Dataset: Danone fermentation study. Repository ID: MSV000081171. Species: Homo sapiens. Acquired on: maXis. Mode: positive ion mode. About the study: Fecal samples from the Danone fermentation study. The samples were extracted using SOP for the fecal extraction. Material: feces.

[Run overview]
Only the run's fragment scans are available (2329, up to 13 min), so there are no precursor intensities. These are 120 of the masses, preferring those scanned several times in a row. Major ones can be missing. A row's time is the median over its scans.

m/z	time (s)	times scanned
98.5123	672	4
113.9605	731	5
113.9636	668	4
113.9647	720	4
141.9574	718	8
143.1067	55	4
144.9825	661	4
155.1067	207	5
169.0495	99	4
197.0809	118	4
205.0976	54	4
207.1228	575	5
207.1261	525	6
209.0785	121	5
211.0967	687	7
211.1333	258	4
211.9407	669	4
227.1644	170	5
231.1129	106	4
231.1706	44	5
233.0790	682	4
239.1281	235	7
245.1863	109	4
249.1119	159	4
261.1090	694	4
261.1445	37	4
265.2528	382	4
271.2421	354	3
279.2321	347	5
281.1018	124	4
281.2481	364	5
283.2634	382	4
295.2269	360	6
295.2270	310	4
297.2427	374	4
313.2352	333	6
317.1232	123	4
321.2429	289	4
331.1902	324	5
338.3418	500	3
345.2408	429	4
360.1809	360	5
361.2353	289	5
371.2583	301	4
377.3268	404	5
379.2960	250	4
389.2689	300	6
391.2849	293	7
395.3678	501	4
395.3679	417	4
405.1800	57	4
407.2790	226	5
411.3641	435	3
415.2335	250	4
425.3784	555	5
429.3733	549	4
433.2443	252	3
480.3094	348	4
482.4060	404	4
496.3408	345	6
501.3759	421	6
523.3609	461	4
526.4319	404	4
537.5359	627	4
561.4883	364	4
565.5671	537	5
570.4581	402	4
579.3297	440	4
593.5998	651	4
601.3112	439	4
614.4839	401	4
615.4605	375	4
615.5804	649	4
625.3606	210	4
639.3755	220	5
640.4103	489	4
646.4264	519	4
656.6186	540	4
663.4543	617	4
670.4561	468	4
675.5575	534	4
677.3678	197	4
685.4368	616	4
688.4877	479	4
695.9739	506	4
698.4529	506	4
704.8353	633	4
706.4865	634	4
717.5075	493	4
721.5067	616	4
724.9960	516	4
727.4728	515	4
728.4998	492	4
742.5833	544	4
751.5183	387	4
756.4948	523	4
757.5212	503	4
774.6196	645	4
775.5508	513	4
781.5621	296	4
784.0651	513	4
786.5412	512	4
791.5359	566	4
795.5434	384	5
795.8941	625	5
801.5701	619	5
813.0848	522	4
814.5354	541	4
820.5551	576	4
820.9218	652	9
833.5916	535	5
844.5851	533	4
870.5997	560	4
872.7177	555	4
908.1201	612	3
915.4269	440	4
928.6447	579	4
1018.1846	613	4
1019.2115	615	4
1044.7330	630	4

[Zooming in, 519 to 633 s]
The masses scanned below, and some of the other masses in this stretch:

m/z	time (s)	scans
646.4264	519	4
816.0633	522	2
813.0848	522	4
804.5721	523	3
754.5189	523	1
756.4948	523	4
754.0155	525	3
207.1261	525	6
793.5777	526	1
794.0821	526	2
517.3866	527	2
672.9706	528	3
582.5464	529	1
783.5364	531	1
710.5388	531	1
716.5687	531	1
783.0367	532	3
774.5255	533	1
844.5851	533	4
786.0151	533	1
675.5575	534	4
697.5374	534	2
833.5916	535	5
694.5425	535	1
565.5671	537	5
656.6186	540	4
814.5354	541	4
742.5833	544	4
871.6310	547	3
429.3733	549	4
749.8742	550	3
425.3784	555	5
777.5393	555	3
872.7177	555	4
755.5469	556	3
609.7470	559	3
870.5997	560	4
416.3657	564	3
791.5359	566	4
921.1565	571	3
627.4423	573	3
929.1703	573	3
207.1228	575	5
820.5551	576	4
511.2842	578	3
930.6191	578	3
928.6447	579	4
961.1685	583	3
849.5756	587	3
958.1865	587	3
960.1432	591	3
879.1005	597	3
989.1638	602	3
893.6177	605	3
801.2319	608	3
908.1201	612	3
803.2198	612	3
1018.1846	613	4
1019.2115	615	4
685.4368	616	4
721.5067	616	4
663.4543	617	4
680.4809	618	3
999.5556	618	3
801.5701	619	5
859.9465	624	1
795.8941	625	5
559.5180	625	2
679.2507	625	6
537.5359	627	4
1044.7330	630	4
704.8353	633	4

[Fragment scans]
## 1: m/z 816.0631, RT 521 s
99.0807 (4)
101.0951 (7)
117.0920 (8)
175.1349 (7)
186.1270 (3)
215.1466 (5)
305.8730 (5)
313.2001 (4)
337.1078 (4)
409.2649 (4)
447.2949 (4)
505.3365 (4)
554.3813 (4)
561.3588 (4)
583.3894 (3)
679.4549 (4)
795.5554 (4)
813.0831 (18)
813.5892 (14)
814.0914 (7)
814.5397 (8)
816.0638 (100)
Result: Small ions: 99.0807 C6H11O+.

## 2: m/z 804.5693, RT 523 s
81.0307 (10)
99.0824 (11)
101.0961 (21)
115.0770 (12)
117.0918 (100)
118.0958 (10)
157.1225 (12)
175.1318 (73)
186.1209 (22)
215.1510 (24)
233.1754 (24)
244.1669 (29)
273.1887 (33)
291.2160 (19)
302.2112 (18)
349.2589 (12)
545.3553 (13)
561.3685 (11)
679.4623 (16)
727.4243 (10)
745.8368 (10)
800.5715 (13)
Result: Small ions: 157.1225 C9H17O2+, 101.0961 C6H13O+.

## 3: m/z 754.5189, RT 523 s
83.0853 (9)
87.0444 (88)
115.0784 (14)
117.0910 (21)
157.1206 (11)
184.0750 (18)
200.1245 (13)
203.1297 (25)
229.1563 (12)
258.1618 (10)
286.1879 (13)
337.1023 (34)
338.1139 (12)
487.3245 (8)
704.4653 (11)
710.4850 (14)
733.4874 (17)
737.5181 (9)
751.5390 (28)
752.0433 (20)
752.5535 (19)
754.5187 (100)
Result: Small ions: 117.0910 C6H13O2+, 87.0444 C4H7O2+, 83.0853 C6H11+.

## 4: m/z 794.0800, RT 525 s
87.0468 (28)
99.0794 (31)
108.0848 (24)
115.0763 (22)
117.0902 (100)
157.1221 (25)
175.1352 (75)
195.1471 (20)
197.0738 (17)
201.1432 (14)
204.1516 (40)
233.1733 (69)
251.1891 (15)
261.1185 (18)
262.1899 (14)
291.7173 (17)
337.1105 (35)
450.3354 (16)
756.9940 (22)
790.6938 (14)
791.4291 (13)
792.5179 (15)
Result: Small ions: 157.1221 C9H17O2+.

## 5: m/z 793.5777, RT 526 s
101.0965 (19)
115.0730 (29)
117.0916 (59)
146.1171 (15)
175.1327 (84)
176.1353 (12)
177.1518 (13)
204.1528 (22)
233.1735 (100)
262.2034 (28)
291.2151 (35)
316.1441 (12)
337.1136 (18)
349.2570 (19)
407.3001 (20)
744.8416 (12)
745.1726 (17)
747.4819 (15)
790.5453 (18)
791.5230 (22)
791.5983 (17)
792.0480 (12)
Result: Small ions: 146.1171 C7H16NO2+, 117.0916 C6H13O2+, 101.0965 C6H13O+.

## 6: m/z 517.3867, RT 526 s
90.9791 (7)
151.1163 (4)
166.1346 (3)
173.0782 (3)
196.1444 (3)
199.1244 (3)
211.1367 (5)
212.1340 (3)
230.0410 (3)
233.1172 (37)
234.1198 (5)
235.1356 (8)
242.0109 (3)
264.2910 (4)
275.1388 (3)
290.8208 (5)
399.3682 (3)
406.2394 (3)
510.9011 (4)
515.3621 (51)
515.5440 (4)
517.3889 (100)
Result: The ion is C30H54NaO5+. A better scan would help confirm this.

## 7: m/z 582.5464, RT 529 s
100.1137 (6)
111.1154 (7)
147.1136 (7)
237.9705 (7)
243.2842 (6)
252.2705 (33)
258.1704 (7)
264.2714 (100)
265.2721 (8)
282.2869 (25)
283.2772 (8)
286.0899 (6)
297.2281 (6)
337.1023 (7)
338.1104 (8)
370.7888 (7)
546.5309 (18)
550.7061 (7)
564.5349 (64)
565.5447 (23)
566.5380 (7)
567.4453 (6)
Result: The ion is C36H72NO4+.

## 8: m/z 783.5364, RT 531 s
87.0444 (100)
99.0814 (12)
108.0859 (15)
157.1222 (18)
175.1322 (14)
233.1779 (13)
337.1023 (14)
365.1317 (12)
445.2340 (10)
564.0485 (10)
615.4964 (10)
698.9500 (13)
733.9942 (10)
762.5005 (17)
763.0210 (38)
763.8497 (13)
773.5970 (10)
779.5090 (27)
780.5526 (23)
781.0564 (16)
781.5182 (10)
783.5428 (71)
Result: Small ions: 157.1222 C9H17O2+, 87.0444 C4H7O2+.

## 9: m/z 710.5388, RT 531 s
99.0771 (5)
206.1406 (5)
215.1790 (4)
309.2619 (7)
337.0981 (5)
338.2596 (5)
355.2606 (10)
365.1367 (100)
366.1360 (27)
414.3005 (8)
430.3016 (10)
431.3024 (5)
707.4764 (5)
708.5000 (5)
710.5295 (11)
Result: Best ion formula, uncertain: C44H72NO6+. A better scan would help confirm this.

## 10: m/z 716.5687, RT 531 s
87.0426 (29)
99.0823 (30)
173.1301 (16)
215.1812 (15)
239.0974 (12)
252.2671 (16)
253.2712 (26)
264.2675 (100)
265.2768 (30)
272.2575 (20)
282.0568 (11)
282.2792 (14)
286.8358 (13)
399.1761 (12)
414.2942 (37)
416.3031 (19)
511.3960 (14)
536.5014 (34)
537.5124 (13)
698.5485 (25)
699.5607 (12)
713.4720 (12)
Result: Best ion formula, uncertain: C40H78NO9+.

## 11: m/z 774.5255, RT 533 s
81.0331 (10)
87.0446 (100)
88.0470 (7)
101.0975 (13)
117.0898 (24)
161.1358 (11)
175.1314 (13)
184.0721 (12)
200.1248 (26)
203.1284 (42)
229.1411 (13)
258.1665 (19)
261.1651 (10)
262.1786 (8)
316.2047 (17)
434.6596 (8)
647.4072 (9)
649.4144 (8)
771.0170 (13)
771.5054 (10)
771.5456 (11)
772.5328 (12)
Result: Small ions: 87.0446 C4H7O2+, 81.0331 C5H5O+.

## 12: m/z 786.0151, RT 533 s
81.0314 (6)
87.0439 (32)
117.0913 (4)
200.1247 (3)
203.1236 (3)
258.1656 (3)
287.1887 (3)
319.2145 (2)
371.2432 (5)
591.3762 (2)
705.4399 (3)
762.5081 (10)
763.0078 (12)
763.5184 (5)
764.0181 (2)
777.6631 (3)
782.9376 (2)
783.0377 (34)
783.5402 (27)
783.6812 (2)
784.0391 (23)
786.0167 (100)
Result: Small ions: 117.0913 C6H13O2+, 87.0439 C4H7O2+.

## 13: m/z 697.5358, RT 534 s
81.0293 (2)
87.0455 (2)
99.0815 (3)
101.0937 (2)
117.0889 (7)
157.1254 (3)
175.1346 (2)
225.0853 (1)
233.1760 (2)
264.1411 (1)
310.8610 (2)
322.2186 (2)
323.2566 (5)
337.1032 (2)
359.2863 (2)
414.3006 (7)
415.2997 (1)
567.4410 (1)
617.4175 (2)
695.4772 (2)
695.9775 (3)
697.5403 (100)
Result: Best ion formula, uncertain: C42H74NaO6+. Another ion of the same compound would help confirm this.

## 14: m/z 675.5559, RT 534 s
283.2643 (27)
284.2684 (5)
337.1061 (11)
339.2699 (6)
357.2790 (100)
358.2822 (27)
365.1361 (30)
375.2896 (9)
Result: Best ion formula, uncertain: C42H75O6+.
Annotated peaks: m/z 375.2896 C24H39O3+; m/z 357.2790 C24H37O2+
Candidates for C42H74O6 [M+H]+, with the chance of each: CCCCCCC(O)CCCCCCCCCCC(=O)OC1CCC2(C)C(CCC3C2CC(O)C2(C)C(C(C)CCC(=O)O)CCC32)C1 (in silico), p=7%; CCCCCCC(O)CCCCCCCCCCC(=O)OC1CCC2(C)C(C1)CC(O)C1C2CCC2(C)C(C(C)CCC(=O)O)CCC12 (in silico), p=4%; not listed, p=89%

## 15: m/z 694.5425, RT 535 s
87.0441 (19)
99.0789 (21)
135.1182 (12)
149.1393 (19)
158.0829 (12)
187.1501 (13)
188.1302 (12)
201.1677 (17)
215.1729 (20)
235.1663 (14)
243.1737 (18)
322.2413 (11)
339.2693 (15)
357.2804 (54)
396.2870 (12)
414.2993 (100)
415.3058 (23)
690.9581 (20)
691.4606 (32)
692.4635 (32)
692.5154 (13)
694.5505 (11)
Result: Best ion formula, uncertain: C44H72NO5+. A better scan would help confirm this.

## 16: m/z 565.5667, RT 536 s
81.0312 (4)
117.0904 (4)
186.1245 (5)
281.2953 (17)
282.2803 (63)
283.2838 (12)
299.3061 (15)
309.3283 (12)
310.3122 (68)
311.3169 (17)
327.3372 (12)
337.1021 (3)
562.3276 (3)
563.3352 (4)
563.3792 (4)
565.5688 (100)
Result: The ion is C36H73N2O2+. A better scan would help confirm this.

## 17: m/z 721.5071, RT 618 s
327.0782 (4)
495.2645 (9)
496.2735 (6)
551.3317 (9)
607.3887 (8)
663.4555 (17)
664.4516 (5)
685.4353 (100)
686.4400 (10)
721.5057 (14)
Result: Best ion formula, uncertain: C44H70N2O4P+. Another ion of the same compound would help confirm this. Much of the strong signal is not assigned to this ion.

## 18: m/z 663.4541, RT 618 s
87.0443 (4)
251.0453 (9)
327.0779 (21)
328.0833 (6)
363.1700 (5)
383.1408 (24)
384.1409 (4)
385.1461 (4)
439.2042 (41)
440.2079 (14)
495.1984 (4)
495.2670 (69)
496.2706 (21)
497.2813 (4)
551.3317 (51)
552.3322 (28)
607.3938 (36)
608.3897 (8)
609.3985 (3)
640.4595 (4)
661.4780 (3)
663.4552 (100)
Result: C42H63O4P, seen as [M+H]+. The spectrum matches Tris(2,4-di-tert-butylphenyl)phosphate, CC(C)(C)c1ccc(OP(=O)(Oc2ccc(C(C)(C)C)cc2C(C)(C)C)Oc2ccc(C(C)(C)C)cc2C(C)(C)C)c(C(C)(C)C)c1 (MSI level 2). Compound class: Organic acids and derivatives > Organic phosphoric acids and derivatives.
Annotated peaks: m/z 663.4552 C42H64O4P+ (precursor); m/z 495.2670 C30H40O4P+ loss of C12H24; m/z 439.2042 C26H32O4P+; m/z 383.1408 C22H24O4P+; m/z 327.0779 C18H16O4P+

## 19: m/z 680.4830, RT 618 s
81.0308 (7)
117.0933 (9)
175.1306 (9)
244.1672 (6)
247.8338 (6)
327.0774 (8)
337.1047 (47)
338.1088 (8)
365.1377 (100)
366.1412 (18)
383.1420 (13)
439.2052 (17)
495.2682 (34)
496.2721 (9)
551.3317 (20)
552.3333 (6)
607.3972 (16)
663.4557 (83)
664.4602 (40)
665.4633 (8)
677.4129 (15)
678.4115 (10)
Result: Appears at about the same time as scan 18, and the two masses fit one molecule, C42H63O4P, as [M+H]+ there and [M+NH4]+ here. The ion is then C42H67NO4P+.

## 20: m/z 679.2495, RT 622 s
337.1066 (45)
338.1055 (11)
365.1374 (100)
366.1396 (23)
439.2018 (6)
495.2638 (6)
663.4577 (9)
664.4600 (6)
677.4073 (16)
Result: Tentative formulas, best first: C27H43N4O14S+ 0.13.

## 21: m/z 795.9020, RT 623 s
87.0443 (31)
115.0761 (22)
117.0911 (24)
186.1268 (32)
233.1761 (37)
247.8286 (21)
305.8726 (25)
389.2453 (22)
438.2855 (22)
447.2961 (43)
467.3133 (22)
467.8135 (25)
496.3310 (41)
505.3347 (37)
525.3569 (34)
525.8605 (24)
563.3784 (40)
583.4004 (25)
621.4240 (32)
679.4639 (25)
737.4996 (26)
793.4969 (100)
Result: Small ions: 117.0911 C6H13O2+, 87.0443 C4H7O2+.

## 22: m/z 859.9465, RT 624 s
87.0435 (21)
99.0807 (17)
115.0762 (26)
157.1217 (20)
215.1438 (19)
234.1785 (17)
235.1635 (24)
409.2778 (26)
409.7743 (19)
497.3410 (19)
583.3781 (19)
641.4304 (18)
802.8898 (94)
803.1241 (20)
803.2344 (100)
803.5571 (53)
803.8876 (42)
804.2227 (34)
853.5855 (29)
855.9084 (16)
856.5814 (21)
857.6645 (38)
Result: Small ions: 99.0807 C6H11O+, 87.0435 C4H7O2+.

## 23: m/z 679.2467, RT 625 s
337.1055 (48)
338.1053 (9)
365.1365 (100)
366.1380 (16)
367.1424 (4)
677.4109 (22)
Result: Best ion formula, uncertain: C35H35N8O5S+. A better scan would help confirm this.
Annotated peaks: m/z 338.1053 C16H20NO5S+
Candidates for C35H34N8O5S [M+H]+, with the chance of each: [C-]#[N+]C(=Cc1cc2c(s1)-c1ccc(N(C)CCOC(=O)NCc3ccc(COc4nc(N)nc5nc[nH]c45)cc3)cc1C2(C)C)C(=O)OC, p=13%; COC(=O)C(C#N)=Cc1cc2c(s1)-c1ccc(N(C)CCOC(=O)NCc3ccc(COc4nc(N)nc5nc[nH]c45)cc3)cc1C2(C)C, p=8%; not listed, p=79%

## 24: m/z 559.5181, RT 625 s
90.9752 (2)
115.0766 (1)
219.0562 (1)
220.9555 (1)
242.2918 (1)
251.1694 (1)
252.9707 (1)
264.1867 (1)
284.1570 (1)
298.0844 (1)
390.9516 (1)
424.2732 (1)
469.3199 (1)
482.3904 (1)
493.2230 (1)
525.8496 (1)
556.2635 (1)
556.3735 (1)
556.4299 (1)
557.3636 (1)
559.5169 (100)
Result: The ion is C34H68N2NaO2+. Another ion of the same compound would help confirm this.

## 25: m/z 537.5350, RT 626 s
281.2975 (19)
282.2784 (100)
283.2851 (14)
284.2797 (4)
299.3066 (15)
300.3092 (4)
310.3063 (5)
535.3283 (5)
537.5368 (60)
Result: [M+H]+ of C34H68N2O2; a weak lead is N-[2-(hexadecanoylamino)ethyl]hexadecanamide, CCCCCCCCCCCCCCCC(=O)NCCNC(=O)CCCCCCCCCCCCCCC or something close to it. A better scan would help confirm this.
Annotated peaks: m/z 537.5368 C34H69N2O2+ (precursor); m/z 299.3066 C18H39N2O+; m/z 282.2784 C18H36NO+

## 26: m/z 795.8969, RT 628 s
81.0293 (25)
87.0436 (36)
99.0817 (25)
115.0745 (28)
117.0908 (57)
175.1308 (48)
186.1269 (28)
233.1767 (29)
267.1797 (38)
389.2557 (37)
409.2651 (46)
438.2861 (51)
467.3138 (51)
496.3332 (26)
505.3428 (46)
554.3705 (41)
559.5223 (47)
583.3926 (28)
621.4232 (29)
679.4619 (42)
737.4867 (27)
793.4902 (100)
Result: Small ions: 117.0908 C6H13O2+, 87.0436 C4H7O2+.

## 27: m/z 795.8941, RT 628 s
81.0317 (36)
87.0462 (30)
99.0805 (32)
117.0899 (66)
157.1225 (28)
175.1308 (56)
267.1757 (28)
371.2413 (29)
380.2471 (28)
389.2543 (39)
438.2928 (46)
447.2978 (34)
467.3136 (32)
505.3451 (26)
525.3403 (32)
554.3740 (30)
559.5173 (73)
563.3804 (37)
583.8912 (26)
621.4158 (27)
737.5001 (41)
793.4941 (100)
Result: Small ions: 157.1225 C9H17O2+, 99.0805 C6H11O+.

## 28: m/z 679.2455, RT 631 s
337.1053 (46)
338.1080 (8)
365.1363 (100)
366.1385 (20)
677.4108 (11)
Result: Best ion formula, uncertain: C35H35N8O5S+. A better scan would help confirm this.
Candidates for C35H34N8O5S [M+H]+, with the chance of each: [C-]#[N+]C(=Cc1cc2c(s1)-c1ccc(N(C)CCOC(=O)NCc3ccc(COc4nc(N)nc5nc[nH]c45)cc3)cc1C2(C)C)C(=O)OC, p=13%; COC(=O)C(C#N)=Cc1cc2c(s1)-c1ccc(N(C)CCOC(=O)NCc3ccc(COc4nc(N)nc5nc[nH]c45)cc3)cc1C2(C)C, p=6%; not listed, p=81%

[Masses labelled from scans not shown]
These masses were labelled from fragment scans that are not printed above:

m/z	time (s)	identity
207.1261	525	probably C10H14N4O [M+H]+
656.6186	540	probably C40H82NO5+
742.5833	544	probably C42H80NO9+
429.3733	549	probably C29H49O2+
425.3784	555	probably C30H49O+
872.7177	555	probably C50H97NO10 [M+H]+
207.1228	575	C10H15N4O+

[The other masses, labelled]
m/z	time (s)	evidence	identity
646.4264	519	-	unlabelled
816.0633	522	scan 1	unlabelled
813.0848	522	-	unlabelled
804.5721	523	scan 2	unlabelled
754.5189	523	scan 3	unlabelled
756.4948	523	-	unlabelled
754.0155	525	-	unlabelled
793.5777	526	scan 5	unlabelled
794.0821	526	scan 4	unlabelled
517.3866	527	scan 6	probably C30H54NaO5+
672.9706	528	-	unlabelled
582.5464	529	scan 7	probably C36H72NO4+
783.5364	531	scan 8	unlabelled
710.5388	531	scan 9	tentatively C44H72NO6+
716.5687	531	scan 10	tentatively C40H78NO9+
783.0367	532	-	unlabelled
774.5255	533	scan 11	unlabelled
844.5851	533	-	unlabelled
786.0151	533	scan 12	unlabelled
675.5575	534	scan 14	tentatively C42H75O6+
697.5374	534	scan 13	tentatively C42H74NaO6+
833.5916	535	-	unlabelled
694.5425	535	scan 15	tentatively C44H72NO5+
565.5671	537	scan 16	probably C36H73N2O2+
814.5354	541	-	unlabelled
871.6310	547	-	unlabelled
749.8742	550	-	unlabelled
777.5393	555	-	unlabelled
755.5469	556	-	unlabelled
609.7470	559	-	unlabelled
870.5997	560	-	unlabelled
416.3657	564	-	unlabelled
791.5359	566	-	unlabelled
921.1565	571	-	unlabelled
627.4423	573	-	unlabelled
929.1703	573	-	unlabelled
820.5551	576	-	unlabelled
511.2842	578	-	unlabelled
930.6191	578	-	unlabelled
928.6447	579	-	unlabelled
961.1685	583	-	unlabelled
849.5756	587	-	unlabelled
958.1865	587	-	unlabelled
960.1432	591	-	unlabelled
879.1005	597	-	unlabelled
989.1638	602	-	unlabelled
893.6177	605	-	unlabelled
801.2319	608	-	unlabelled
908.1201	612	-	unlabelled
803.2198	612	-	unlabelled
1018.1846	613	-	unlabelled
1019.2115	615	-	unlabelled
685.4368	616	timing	probably [M+Na]+ of the molecule that gives 663.4543 (putatively Tris(2,4-di-tert-butylphenyl)phosphate), usually a lab contaminant
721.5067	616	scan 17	tentatively C44H70N2O4P+ (the spectrum may be mixed)
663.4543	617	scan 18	putatively Tris(2,4-di-tert-butylphenyl)phosphate, C42H63O4P [M+H]+, usually a lab contaminant
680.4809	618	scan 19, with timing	probably [M+NH4]+ of the molecule that gives 663.4543 (putatively Tris(2,4-di-tert-butylphenyl)phosphate), usually a lab contaminant
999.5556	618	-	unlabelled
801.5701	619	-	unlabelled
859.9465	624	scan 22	unlabelled
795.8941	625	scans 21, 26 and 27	unlabelled
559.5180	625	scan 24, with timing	probably [M+Na]+ of the molecule that gives 537.5359 (tentatively N-[2-(hexadecanoylamino)ethyl]hexadecanamide or an isomer), usually a lab contaminant
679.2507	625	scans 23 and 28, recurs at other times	tentatively C35H35N8O5S+ (perhaps background, or a peak's tail)
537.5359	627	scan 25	tentatively N-[2-(hexadecanoylamino)ethyl]hexadecanamide or an isomer, C34H68N2O2 [M+H]+, usually a lab contaminant
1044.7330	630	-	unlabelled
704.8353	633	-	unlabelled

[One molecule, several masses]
- At 617 s, 3 masses probably come from one molecule, putatively Tris(2,4-di-tert-butylphenyl)phosphate (C42H63O4P), usually a lab contaminant: 663.4543 [M+H]+, 685.4368 [M+Na]+ and 680.4809 [M+NH4]+.
- At 627 s, 2 masses probably come from one molecule, tentatively N-[2-(hexadecanoylamino)ethyl]hexadecanamide or an isomer (C34H68N2O2), usually a lab contaminant: 537.5359 [M+H]+ and 559.5180 [M+Na]+.